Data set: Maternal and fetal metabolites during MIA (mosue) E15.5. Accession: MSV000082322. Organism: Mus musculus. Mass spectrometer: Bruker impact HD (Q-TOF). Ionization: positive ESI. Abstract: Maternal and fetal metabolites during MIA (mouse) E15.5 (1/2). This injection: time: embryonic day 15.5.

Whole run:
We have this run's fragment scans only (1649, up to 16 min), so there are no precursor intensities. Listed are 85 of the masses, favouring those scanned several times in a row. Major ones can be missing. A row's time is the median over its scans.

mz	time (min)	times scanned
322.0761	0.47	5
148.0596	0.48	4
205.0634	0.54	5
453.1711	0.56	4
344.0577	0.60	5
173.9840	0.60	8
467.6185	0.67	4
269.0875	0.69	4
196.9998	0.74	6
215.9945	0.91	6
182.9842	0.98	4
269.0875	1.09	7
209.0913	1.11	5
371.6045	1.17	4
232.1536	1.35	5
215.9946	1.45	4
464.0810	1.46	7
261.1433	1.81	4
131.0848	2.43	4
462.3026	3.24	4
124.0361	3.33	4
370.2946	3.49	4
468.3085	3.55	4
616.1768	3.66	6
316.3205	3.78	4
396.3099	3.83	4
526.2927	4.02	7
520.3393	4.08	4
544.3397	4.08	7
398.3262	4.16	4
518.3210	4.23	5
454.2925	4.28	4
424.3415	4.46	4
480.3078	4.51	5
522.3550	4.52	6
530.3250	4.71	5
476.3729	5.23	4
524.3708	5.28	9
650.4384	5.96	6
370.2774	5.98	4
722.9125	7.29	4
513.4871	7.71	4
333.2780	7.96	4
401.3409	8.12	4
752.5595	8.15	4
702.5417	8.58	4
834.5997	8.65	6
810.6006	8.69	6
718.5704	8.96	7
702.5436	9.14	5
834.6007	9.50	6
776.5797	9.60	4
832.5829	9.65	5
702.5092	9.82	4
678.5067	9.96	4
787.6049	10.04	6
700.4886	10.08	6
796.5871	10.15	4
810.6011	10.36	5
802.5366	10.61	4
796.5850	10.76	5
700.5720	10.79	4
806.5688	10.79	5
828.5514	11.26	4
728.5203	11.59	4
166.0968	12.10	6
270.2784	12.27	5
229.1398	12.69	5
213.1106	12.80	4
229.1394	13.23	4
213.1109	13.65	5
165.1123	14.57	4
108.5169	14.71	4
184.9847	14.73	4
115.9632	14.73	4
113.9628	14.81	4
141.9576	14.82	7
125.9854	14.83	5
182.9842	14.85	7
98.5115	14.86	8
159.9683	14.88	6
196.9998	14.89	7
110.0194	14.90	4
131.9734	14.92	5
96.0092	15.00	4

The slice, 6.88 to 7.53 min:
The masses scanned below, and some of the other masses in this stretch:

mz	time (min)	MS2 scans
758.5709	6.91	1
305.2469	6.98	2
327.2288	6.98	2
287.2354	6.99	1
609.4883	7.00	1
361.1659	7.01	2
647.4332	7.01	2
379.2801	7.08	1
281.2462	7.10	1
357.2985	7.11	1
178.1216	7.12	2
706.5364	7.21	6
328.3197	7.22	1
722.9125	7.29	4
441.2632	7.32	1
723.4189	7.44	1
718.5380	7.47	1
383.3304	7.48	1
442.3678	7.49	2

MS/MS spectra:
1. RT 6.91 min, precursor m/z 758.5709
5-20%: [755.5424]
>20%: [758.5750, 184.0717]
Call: Level 3: PC 34:2 | C42H80NO8P | [M+H]+. Only the total of carbons and double bonds is known.
Annotated peaks:
  184.0717: C5H15NO4P+

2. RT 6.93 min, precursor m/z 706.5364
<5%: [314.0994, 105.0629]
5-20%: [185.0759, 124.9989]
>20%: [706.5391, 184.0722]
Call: Level 3: PC 30:0 | C38H76NO8P | [M+H]+.
Annotated peaks:
  124.9989: C2H6O4P+
  184.0722: C5H15NO4P+
  706.5391: C38H77NO8P+ precursor

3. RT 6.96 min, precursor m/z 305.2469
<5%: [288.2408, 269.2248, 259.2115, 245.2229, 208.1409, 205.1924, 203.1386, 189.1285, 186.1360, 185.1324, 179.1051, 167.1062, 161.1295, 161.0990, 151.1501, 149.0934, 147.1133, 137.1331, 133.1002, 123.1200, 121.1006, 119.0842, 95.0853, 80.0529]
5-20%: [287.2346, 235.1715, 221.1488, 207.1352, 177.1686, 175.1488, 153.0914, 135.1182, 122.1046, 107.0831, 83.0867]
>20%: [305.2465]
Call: The ion is C20H33O2+.

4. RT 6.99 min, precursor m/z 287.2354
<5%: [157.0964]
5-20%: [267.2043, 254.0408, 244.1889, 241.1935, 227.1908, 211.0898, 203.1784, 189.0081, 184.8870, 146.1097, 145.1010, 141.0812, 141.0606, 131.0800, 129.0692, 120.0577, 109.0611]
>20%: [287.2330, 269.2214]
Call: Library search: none. No formula scored well. Neutral losses: C2H6O to 241.1935. Low-mass fragments fit 145.1010 C11H13+, 129.0692 C10H9+.

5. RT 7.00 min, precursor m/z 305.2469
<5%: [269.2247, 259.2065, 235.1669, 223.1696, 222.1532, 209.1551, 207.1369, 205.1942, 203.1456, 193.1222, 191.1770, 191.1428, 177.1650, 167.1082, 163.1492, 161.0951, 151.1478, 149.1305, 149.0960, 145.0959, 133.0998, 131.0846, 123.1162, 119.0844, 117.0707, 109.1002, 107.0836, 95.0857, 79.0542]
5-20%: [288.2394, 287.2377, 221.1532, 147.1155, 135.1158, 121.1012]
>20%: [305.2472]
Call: The ion is C20H33O2+. Estimated probability 1.00. Likely class: Fatty Acyls.
Annotated peaks:
  79.0542: C6H7+
  95.0857: C7H11+
  109.1002: C8H13+ (C12H20O2 lost)
  119.0844: C9H11+ (C11H22O2 lost)
  121.1012: C9H13+ (C11H20O2 lost)
  123.1162: C9H15+ (C11H18O2 lost)
  131.0846: C10H11+ (C10H22O2 lost)
  133.0998: C10H13+ (C10H20O2 lost)
  135.1158: C10H15+ (C10H18O2 lost)
  147.1155: C11H15+ (C9H18O2 lost)
  149.0960: C10H13O+ (C10H20O lost)
  151.1478: C11H19+ (C9H14O2 lost)
  161.0951: C11H13O+ (C9H20O lost)
  191.1428: C13H19O+ (C7H14O lost)
  193.1222: C12H17O2+ (C8H16 lost)
  205.1942: C15H25+ (C5H8O2 lost)
  207.1369: C13H19O2+ (C7H14 lost)
  221.1532: C14H21O2+ (C6H12 lost)
  235.1669: C15H23O2+ (C5H10 lost)
  269.2247: C20H29+ (2 H2O lost)
  305.2472: C20H33O2+ precursor

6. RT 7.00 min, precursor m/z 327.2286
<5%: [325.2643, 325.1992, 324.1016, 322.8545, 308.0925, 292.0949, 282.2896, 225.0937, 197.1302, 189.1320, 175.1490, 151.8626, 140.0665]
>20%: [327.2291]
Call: Best ion formula, uncertain: C20H32NaO2+. A better scan would help confirm this.

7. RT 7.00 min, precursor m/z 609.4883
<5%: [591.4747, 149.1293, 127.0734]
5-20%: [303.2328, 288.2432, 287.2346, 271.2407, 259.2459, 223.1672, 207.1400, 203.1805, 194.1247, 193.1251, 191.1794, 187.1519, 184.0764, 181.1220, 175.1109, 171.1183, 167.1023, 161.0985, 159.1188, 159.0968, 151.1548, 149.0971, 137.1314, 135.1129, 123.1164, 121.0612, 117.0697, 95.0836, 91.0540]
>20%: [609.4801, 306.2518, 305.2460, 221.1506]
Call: Best ion formula, uncertain: C40H65O4+. Estimated probability 0.88.
Annotated peaks:
  91.0540: C7H7+
  117.0697: C9H9+
  123.1164: C9H15+
  137.1314: C10H17+
  175.1109: C12H15O+
  181.1220: C11H17O2+
  191.1794: C14H23+
  223.1672: C14H23O2+
  271.2407: C20H31+
  287.2346: C20H31O+
  305.2460: C20H33O2+
  591.4747: C40H63O3+ (H2O lost)
  609.4801: C40H65O4+ precursor

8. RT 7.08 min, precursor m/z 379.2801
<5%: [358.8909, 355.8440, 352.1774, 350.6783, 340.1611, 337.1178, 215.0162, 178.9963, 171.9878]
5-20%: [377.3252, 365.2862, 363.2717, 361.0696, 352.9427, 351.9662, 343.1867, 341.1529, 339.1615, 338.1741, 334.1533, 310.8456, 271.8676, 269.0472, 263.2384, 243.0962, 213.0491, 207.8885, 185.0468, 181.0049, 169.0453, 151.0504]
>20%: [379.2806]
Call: The ion is C21H40NaO4+. Another ion of the same compound would help confirm this.

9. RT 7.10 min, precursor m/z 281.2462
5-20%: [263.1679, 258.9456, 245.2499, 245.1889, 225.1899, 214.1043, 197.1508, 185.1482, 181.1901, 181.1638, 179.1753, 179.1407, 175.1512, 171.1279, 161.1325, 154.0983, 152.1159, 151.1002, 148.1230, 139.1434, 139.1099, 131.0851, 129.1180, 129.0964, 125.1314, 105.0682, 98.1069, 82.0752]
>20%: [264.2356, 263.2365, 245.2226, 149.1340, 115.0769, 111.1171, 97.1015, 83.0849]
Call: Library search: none. No formula scored well. Low-mass fragments fit 125.1314 C9H17+, 111.1171 C8H15+, 97.1015 C7H13+, 83.0849 C6H11+.

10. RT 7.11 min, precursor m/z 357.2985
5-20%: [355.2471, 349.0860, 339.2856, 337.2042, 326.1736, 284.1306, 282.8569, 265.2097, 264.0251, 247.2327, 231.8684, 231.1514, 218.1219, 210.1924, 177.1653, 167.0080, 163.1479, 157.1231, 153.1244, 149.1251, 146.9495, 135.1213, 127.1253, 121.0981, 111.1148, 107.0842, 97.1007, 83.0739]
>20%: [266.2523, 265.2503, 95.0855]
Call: Likely formula C21H40O4 ([M+H]+, ion C21H41O4+). Estimated probability 0.92.
Annotated peaks:
  95.0855: C7H11+
  97.1007: C7H13+
  107.0842: C8H11+
  163.1479: C12H19+
  265.2503: C18H33O+ (C3H8O3 lost)
  339.2856: C21H39O3+ (H2O lost)

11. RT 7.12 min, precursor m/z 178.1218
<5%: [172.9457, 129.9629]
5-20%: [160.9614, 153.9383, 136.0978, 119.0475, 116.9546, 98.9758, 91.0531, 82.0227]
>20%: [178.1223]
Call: The ion is C11H16NO+.

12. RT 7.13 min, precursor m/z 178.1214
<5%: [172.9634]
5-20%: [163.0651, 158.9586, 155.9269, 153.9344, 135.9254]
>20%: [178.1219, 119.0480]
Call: The ion is C11H16NO+. A better scan would help confirm this.

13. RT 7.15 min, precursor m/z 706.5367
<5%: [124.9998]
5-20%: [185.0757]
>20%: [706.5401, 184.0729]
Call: Fragments are those of a phosphatidylcholine. Mass fits PC 30:0, C38H76NO8P, as [M+H]+.
Annotated peaks:
  124.9998: C2H6O4P+
  184.0729: C5H15NO4P+
  706.5401: C38H77NO8P+ precursor

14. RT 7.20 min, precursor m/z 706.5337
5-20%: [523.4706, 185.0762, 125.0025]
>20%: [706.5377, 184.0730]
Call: PC 30:0, C38H76NO8P, [M+H]+; phosphatidylcholine by its class-specific fragments.
Annotated peaks:
  184.0730: C5H15NO4P+
  523.4706: C33H63O4+ (C5H14NO4P lost)
  706.5377: C38H77NO8P+ precursor

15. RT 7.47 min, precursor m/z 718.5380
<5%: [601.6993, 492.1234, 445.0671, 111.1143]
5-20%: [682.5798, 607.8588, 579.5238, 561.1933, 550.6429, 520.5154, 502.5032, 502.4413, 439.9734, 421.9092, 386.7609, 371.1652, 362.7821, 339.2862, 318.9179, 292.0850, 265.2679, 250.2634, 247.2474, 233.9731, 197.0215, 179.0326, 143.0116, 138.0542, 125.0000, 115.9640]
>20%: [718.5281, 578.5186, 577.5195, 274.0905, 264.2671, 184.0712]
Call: The ion is C39H77NO8P+. Estimated probability 0.98.
Annotated peaks:
  125.0000: C2H6O4P+
  138.0542: C7H8NO2+
  179.0326: C9H7O4+
  184.0712: C5H15NO4P+
  264.2671: C18H34N+
  339.2862: C21H39O3+
  502.4413: C29H60NO5+
  577.5195: C37H69O4+ (C2H8NO4P lost)
  718.5281: C39H77NO8P+ precursor

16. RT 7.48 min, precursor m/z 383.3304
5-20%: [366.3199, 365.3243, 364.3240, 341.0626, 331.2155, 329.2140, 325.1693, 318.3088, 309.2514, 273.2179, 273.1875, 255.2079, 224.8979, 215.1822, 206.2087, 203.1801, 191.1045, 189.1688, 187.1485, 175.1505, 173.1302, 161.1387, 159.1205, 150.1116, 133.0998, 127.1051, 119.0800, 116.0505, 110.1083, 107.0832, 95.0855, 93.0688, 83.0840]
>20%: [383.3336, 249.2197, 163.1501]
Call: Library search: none. No formula scored well. Low-mass fragments fit 161.1387 C6H17N4O+, 150.1116 C6H16NO3+, 133.0998 C10H13+, 119.0800 C4H11N2O2+, 95.0855 C7H11+, 93.0688 C7H9+.

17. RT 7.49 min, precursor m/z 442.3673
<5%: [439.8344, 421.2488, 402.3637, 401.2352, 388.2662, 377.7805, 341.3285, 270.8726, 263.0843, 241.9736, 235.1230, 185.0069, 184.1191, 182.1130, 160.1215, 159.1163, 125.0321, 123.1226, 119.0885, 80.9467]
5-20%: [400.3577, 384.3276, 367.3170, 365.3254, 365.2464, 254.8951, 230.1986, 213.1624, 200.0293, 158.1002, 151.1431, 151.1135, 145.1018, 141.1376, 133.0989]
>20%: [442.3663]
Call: Best ion formula, uncertain: C29H48NO2+.

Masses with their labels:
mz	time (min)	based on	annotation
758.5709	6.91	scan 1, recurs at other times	PC 34:2, C42H80NO8P [M+H]+ (perhaps background, or a peak's tail)
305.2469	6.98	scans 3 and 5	probably C20H33O2+
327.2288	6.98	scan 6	tentatively C20H32NaO2+
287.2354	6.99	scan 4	unassigned
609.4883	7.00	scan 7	tentatively C40H65O4+
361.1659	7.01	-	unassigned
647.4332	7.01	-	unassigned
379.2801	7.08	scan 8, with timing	probably [M+Na]+ of the molecule that gives 357.2985 (C21H40O4)
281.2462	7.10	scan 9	unassigned
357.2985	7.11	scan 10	probably C21H40O4 [M+H]+
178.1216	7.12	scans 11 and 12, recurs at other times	probably C11H16NO+ (perhaps background, or a peak's tail)
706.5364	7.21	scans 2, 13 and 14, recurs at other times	PC 30:0, C38H76NO8P [M+H]+ (perhaps background, or a peak's tail)
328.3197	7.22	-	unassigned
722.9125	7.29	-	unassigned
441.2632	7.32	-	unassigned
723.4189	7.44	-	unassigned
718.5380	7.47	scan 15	C39H77NO8P+
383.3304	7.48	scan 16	unassigned
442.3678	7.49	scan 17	tentatively C29H48NO2+

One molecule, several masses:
- At 7.11 min, 2 masses probably come from one molecule, C21H40O4: 357.2985 [M+H]+ and 379.2801 [M+Na]+.